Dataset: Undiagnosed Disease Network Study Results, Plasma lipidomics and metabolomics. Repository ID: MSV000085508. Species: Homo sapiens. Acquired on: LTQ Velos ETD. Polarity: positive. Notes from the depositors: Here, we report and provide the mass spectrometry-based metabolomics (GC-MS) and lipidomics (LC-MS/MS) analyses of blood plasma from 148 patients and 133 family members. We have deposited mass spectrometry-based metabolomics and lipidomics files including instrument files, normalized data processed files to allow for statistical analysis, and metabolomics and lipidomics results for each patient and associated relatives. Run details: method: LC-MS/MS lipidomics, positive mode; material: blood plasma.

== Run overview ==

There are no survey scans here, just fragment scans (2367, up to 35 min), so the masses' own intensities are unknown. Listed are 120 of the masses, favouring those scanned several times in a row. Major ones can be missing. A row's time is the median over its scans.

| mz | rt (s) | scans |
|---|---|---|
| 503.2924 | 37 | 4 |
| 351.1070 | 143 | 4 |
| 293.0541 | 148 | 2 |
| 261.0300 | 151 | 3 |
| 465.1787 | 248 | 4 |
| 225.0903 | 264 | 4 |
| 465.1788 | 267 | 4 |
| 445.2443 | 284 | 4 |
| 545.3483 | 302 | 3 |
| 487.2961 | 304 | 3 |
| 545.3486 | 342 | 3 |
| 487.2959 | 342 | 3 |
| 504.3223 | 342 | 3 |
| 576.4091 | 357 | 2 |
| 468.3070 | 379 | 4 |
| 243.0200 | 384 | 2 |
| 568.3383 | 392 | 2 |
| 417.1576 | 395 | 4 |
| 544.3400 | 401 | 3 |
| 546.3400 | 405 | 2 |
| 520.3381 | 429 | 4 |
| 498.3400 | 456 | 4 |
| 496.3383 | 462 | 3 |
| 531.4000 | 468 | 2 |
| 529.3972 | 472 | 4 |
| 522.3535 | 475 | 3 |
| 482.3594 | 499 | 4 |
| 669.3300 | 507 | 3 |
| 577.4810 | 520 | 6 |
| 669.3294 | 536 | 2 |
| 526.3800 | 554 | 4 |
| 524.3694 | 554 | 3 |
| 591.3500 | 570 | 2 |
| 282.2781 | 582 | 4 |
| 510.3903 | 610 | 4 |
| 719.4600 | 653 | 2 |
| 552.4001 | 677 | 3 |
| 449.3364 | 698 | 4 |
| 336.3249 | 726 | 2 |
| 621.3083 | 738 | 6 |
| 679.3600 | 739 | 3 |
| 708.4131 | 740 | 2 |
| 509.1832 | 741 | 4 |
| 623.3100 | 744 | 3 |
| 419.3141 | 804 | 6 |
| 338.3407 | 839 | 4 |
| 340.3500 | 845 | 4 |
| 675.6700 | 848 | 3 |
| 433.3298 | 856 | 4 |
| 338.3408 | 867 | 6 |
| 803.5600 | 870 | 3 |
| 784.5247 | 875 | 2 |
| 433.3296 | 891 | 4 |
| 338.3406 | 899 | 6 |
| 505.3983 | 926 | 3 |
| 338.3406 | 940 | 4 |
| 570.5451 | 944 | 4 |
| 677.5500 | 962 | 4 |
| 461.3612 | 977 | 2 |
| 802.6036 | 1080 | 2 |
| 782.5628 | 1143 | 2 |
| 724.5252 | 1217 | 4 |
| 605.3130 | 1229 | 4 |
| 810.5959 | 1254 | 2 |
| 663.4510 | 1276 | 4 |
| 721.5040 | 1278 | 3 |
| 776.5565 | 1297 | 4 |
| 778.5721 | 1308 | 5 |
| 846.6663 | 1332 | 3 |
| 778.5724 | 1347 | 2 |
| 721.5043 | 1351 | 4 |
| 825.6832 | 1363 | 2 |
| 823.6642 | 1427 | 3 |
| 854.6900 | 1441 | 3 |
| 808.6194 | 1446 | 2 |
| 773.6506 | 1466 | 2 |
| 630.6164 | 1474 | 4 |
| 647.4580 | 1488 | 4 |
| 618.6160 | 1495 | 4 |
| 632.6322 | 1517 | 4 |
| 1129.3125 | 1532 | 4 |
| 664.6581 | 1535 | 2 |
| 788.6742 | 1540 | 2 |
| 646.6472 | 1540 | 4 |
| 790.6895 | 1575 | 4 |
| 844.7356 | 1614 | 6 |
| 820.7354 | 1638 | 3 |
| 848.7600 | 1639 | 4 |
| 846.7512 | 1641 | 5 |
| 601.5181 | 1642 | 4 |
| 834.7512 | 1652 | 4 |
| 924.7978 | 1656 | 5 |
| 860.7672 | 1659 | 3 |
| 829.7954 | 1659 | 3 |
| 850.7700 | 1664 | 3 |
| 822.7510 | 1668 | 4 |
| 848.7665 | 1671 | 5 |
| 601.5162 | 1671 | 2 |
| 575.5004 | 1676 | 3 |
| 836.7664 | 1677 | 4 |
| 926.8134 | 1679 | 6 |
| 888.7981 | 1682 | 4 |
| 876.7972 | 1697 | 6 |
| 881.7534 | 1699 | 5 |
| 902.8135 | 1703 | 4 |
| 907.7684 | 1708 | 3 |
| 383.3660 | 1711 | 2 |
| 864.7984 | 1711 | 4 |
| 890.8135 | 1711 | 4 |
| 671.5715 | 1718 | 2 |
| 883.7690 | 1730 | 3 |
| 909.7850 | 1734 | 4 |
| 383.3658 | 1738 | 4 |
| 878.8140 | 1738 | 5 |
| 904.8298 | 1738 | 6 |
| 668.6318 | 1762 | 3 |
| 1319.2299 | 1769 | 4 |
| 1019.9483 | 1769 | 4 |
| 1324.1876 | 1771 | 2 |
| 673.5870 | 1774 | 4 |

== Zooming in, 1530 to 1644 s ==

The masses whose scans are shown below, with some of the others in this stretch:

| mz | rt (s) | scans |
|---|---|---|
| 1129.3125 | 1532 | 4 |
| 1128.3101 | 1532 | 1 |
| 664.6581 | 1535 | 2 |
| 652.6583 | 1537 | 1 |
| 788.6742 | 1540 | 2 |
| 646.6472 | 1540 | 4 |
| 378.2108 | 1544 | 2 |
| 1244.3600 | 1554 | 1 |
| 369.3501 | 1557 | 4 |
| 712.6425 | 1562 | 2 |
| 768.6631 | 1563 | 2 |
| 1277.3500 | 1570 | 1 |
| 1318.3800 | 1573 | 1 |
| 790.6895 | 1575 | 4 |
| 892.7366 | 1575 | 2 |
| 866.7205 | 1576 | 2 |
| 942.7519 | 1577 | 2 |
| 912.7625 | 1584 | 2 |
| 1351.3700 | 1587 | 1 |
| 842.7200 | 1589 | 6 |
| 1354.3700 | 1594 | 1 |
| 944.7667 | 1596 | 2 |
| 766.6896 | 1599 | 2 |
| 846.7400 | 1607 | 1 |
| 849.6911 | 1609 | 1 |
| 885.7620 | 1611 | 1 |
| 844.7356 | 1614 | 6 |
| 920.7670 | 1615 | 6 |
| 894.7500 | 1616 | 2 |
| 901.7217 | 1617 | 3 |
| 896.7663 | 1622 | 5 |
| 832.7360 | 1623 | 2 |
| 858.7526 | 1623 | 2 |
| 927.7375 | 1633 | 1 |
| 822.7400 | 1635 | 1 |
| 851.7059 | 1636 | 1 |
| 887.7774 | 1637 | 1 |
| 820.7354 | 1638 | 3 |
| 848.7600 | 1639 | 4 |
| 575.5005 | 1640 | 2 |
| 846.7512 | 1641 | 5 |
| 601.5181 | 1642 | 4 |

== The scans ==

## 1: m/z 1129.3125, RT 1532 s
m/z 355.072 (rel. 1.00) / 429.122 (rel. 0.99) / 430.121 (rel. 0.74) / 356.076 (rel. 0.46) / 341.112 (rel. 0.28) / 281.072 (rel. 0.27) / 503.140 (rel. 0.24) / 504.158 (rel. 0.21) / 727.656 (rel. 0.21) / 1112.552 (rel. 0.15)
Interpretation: Reads as siloxane background ion. A better scan would help confirm this.

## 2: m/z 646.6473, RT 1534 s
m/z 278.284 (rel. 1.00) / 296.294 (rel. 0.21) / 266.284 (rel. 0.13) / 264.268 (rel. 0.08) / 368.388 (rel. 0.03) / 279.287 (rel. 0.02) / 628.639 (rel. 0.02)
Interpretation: Composition C43H84NO2+; not identified further. Class: Sphingolipids.
Peaks:
- 264.268 C18H34N+
- 266.284 C18H36N+
- 278.284 C19H36N+
- 296.294 C19H38NO+

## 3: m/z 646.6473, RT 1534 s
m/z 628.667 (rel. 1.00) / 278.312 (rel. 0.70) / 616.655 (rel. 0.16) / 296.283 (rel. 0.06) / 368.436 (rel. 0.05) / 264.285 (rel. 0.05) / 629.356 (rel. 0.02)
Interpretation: Tentative composition C43H84NO2+. A better scan would help confirm this. Much of the strong signal is not assigned to this ion.

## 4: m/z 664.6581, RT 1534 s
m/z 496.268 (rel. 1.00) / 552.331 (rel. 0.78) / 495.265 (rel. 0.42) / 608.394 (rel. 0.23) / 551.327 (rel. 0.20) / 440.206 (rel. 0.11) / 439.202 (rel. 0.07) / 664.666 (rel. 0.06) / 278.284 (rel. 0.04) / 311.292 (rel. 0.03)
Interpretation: Tentative composition C43H86NO3+. Much of the strong signal is not assigned to this ion.

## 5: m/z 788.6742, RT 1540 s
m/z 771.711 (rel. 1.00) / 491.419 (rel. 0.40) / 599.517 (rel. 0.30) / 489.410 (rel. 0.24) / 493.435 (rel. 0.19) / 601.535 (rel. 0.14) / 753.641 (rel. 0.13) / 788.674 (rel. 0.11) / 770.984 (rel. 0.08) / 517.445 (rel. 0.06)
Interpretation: Tentative composition C49H90NO6+.

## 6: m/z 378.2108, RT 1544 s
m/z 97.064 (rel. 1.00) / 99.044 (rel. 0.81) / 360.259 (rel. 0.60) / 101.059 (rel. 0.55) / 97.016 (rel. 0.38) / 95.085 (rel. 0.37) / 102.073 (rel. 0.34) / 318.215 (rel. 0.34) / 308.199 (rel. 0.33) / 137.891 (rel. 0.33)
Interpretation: Tentative composition C17H32NO8+. A better scan would help confirm this.
Peaks:
- 95.085 C7H11+
- 97.064 C6H9O+
- 99.044 C5H7O2+
- 101.059 C5H9O2+

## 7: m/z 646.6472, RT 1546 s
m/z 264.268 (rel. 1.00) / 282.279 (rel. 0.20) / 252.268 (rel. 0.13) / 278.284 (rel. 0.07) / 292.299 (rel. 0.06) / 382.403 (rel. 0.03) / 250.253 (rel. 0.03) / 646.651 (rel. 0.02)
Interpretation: Fragments are those of a ceramide. Mass fits Cer 18:1;O2/25:0, C43H85NO3, as [M+H-H2O]+. Double-bond positions are not determined.
Peaks:
- 252.268 C17H34N+
- 264.268 C18H34N+
- 278.284 C19H36N+
- 282.279 C18H36NO+
- 292.299 C20H38N+
- 646.651 C43H84NO2+ precursor

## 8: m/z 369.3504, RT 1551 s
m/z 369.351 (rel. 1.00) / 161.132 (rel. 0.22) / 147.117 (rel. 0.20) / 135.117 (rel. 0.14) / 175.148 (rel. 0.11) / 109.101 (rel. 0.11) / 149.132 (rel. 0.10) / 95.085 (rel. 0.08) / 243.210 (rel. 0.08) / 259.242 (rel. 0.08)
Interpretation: Composition C27H45+; not identified further. Class: Steroids and steroid derivatives.
Peaks:
- 95.085 C7H11+
- 109.101 C8H13+
- 135.117 C10H15+
- 147.117 C11H15+
- 149.132 C11H17+
- 161.132 C12H17+
- 175.148 C13H19+
- 243.210 C18H27+
- 259.242 C19H31+
- 369.351 C27H45+ precursor

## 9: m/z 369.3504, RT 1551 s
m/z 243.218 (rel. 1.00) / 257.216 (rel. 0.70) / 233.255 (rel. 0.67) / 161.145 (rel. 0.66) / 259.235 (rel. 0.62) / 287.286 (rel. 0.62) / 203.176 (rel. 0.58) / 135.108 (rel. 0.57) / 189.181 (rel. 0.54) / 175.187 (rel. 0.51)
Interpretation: Tentative composition C27H45+. A better scan would help confirm this. Much of the strong signal is not assigned to this ion.

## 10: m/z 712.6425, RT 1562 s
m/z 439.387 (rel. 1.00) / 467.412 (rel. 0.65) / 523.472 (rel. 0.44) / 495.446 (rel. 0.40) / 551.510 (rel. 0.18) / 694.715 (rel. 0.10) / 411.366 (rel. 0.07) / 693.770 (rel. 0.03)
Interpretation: Tentative composition C43H86NO6+. A better scan would help confirm this.

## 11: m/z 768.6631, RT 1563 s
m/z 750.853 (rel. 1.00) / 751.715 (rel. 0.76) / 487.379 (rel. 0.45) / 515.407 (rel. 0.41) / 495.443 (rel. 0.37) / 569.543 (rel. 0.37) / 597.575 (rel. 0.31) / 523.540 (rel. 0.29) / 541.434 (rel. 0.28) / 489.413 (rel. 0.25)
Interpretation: Tentative composition C53H86NO2+. A better scan would help confirm this.

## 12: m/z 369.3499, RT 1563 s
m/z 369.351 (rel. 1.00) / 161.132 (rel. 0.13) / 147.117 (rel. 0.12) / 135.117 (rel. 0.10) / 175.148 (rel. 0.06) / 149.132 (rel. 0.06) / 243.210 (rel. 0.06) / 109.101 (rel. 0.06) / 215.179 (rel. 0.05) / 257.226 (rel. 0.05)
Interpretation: Composition C27H45+; not identified further. Class: Steroids and steroid derivatives.
Peaks:
- 109.101 C8H13+
- 135.117 C10H15+
- 147.117 C11H15+
- 149.132 C11H17+
- 161.132 C12H17+
- 175.148 C13H19+
- 215.179 C16H23+
- 243.210 C18H27+
- 257.226 C19H29+
- 369.351 C27H45+ precursor

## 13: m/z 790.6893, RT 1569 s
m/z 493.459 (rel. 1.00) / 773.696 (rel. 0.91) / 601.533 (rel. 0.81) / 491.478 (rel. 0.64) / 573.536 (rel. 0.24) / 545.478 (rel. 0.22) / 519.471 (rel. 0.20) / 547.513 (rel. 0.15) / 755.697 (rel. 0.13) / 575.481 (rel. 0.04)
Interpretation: Tentative composition C49H92NO6+.

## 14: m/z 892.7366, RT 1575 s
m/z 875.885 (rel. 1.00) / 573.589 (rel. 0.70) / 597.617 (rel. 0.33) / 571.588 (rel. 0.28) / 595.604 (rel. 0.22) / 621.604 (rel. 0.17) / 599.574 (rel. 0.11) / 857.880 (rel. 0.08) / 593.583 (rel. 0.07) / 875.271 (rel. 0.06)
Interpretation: Composition C57H98NO6+; not identified further. A better scan would help confirm this.

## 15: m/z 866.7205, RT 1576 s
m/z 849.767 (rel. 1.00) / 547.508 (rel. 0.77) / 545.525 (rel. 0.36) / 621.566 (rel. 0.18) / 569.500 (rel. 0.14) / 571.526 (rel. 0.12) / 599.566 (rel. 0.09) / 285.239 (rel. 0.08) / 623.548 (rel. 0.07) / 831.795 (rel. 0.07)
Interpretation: Tentative composition C55H96NO6+.

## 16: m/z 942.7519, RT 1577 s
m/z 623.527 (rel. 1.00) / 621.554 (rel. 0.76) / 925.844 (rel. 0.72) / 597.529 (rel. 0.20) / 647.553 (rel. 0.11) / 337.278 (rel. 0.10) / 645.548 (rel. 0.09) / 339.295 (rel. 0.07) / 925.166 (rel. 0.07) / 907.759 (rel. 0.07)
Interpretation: Tentative composition C61H100NO6+.

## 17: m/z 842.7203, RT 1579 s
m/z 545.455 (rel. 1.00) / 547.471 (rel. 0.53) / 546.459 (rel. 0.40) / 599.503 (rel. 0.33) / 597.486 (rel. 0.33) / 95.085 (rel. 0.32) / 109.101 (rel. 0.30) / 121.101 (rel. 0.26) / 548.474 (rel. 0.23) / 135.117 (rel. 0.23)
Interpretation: triacylglycerol; TG 50:5; C53H92O6; [M+NH4]+.
Peaks:
- 95.085 C7H11+
- 109.101 C8H13+
- 121.101 C9H13+
- 135.117 C10H15+
- 545.455 C35H61O4+
- 547.471 C35H63O4+
- 597.486 C39H65O4+
- 599.503 C39H67O4+

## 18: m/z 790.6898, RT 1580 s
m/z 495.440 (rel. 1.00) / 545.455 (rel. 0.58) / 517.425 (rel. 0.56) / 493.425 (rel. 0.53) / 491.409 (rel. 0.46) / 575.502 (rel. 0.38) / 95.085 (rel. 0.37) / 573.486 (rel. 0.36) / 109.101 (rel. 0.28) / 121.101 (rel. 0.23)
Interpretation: [M+NH4]+ of TG 46:3, C49H88O6 (rule-based lipid annotation).
Peaks:
- 95.085 C7H11+
- 109.101 C8H13+
- 121.101 C9H13+
- 491.409 C31H55O4+
- 493.425 C31H57O4+
- 495.440 C31H59O4+
- 517.425 C33H57O4+
- 545.455 C35H61O4+
- 573.486 C37H65O4+
- 575.502 C37H67O4+

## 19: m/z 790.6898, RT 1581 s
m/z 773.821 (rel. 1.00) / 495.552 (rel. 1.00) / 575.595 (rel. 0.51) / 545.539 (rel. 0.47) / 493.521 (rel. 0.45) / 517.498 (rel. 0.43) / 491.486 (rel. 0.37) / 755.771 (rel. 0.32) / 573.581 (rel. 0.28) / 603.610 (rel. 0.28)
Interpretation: Composition C49H92NO6+; not identified further. A better scan would help confirm this.

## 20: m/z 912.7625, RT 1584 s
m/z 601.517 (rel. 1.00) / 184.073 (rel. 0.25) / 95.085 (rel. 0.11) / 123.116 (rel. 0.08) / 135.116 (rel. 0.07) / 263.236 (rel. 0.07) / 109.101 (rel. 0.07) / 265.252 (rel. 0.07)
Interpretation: Tentative composition C57H102NO7+.
Peaks:
- 95.085 C7H11+
- 109.101 C8H13+
- 123.116 C9H15+
- 135.116 C10H15+
- 263.236 C18H31O+
- 265.252 C18H33O+
- 601.517 C39H69O4+

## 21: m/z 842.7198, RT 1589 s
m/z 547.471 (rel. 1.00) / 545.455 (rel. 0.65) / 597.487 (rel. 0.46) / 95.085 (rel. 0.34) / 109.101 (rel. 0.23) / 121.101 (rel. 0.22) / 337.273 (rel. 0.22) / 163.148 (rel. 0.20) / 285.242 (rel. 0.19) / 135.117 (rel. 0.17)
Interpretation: triacylglycerol; TG 50:5; C53H92O6; [M+NH4]+.
Peaks:
- 95.085 C7H11+
- 109.101 C8H13+
- 121.101 C9H13+
- 135.117 C10H15+
- 163.148 C12H19+
- 285.242 C17H33O3+
- 337.273 C21H37O3+
- 545.455 C35H61O4+
- 547.471 C35H63O4+
- 597.487 C39H65O4+

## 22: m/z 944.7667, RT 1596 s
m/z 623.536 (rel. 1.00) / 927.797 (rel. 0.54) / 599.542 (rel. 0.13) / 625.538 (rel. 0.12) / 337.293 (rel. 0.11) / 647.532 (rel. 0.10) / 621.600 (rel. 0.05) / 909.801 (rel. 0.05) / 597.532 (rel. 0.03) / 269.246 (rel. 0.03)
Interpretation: Tentative composition C61H102NO6+.
Peaks:
- 599.542 C43H69N+•
- 623.536 C42H71O3+

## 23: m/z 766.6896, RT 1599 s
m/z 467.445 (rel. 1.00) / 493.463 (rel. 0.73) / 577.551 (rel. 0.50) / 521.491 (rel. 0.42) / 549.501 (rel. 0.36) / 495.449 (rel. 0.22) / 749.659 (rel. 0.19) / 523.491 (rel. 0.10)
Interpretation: Composition C47H92NO6+; not identified further. A better scan would help confirm this.

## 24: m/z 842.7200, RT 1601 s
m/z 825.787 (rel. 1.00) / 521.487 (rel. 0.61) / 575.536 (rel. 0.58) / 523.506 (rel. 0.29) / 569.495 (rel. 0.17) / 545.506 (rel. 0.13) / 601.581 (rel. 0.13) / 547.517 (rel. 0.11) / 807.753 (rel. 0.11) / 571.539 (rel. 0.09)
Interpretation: Tentative composition C53H96NO6+. Much of the strong signal is not assigned to this ion.

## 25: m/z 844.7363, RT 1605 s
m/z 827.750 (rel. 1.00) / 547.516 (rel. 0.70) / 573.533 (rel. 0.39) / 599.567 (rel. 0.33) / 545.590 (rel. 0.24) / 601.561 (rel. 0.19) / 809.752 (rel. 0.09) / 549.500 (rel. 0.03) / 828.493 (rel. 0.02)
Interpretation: Tentative composition C53H98NO6+.

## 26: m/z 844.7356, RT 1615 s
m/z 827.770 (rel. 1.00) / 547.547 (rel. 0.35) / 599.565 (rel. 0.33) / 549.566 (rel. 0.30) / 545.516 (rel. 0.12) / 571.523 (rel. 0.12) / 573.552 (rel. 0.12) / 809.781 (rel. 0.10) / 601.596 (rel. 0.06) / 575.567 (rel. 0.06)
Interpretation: Tentative composition C53H98NO6+. A better scan would help confirm this.

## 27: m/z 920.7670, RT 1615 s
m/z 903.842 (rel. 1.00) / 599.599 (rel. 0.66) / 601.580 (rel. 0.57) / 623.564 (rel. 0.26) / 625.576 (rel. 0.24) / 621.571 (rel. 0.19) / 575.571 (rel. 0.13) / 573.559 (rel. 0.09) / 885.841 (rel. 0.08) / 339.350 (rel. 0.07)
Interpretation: Tentative composition C59H102NO6+. Class: Glycerolipids.
Peaks:
- 573.559 C39H73O2+
- 599.599 C41H77NO+•
- 601.580 C40H75NO2+•
- 623.564 C42H73NO2+•
- 625.576 C39H77O5+

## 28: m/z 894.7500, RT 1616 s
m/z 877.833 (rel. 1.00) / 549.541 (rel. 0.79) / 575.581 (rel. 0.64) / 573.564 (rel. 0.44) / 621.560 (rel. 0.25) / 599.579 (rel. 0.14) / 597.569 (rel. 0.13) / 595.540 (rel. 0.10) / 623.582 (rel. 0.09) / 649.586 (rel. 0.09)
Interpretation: Tentative composition C57H100NO6+.

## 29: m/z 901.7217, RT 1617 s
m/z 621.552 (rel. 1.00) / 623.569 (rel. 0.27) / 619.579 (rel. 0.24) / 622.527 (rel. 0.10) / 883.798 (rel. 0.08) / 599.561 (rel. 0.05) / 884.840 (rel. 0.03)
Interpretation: Composition C57H98NaO6+; not identified further. A better scan would help confirm this.

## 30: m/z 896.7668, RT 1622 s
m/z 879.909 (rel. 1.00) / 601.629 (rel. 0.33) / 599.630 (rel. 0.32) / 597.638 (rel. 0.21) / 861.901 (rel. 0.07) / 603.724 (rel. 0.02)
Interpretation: Tentative composition C57H102NO6+. Much of the strong signal is not assigned to this ion.

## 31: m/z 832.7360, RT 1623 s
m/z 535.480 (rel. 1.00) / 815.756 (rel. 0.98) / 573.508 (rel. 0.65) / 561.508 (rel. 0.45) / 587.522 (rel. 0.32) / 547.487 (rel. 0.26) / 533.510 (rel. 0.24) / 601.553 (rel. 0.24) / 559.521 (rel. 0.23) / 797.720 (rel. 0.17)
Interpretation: Composition C52H98NO6+; not identified further. A better scan would help confirm this.

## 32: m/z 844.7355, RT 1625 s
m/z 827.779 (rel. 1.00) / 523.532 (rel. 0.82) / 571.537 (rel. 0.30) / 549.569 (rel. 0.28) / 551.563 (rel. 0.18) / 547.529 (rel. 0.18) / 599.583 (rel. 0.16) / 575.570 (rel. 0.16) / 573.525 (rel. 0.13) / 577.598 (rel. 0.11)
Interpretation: Tentative composition C53H98NO6+.

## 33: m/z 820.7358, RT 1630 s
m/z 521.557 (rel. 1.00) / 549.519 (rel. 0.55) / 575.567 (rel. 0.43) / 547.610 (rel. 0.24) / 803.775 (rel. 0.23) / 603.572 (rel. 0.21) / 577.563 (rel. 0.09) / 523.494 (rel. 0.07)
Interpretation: Tentative composition C51H98NO6+.

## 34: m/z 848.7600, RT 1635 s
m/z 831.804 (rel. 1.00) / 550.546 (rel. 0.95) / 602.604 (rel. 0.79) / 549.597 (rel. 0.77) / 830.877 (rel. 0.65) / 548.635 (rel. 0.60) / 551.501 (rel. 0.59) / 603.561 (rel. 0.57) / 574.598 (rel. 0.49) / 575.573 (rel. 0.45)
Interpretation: Tentative composition C53H100NO6+. What was isolated is the M+2 isotope of that ion.

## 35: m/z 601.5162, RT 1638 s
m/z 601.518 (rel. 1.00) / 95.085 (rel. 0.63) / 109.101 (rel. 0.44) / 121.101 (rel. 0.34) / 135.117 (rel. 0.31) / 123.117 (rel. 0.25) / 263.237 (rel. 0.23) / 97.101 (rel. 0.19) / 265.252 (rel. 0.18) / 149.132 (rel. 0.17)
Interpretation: Tentative composition C39H69O4+.
Peaks:
- 95.085 C7H11+
- 97.101 C7H13+
- 109.101 C8H13+
- 121.101 C9H13+
- 123.117 C9H15+
- 135.117 C10H15+
- 149.132 C11H17+
- 263.237 C18H31O+
- 265.252 C18H33O+
- 601.518 C39H69O4+ precursor

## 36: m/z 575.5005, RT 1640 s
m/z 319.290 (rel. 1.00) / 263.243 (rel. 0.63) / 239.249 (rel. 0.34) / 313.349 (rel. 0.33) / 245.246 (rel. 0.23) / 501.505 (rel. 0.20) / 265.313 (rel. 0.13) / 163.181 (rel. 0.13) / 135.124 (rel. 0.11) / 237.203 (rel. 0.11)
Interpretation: Composition C37H67O4+; not identified further. A better scan would help confirm this.

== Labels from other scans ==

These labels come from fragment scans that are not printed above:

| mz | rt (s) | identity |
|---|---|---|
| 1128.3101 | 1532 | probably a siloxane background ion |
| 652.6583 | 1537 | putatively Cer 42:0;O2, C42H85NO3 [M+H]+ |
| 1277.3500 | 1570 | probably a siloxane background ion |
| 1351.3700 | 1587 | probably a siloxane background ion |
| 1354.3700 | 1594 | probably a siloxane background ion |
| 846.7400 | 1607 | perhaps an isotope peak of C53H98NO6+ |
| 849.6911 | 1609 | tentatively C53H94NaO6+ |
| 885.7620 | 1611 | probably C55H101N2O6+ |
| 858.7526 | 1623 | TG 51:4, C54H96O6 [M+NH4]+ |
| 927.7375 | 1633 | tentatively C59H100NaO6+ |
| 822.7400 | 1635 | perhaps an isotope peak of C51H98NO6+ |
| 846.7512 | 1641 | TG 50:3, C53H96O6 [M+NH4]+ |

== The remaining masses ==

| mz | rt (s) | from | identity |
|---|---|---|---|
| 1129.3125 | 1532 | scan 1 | probably a siloxane background ion |
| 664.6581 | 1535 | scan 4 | tentatively C43H86NO3+ (the spectrum may be mixed) |
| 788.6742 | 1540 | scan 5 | tentatively C49H90NO6+ |
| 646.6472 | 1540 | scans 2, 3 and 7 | Cer 18:1;O2/25:0, C43H85NO3 [M+H-H2O]+ |
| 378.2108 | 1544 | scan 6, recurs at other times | tentatively C17H32NO8+ (perhaps background, or a peak's tail) |
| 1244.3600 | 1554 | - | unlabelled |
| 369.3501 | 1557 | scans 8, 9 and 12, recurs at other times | C27H45+ (perhaps background, or a peak's tail) |
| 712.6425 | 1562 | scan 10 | tentatively C43H86NO6+ |
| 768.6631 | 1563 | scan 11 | tentatively C53H86NO2+ |
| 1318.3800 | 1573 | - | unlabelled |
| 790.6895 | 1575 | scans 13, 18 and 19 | TG 46:3, C49H88O6 [M+NH4]+ |
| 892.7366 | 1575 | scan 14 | probably C57H98NO6+ |
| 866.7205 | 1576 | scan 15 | tentatively C55H96NO6+ |
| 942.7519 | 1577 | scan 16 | tentatively C61H100NO6+ |
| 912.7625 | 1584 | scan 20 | tentatively C57H102NO7+ |
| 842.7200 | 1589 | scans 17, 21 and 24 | TG 50:5, C53H92O6 [M+NH4]+ |
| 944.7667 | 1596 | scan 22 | tentatively C61H102NO6+ |
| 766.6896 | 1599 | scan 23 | probably C47H92NO6+ |
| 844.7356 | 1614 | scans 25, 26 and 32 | tentatively C53H98NO6+ |
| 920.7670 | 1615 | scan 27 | tentatively C59H102NO6+ |
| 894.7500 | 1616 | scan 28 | tentatively C57H100NO6+ |
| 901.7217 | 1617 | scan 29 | probably C57H98NaO6+ |
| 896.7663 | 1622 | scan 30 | tentatively C57H102NO6+ (the spectrum may be mixed) |
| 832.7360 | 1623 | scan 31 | probably C52H98NO6+ |
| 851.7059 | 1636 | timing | probably [M+Na]+ of the molecule that gives 846.7512 (TG 50:3) |
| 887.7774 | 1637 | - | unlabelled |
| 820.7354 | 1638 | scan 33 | tentatively C51H98NO6+ |
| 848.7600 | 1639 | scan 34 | perhaps an isotope peak of C53H100NO6+ |
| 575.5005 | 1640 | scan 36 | probably C37H67O4+ |
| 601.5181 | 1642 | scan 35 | tentatively C39H69O4+ |

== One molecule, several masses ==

- At 1641 s, 2 masses probably come from one molecule, TG 50:3 (C53H96O6): 846.7512 [M+NH4]+ and 851.7059 [M+Na]+.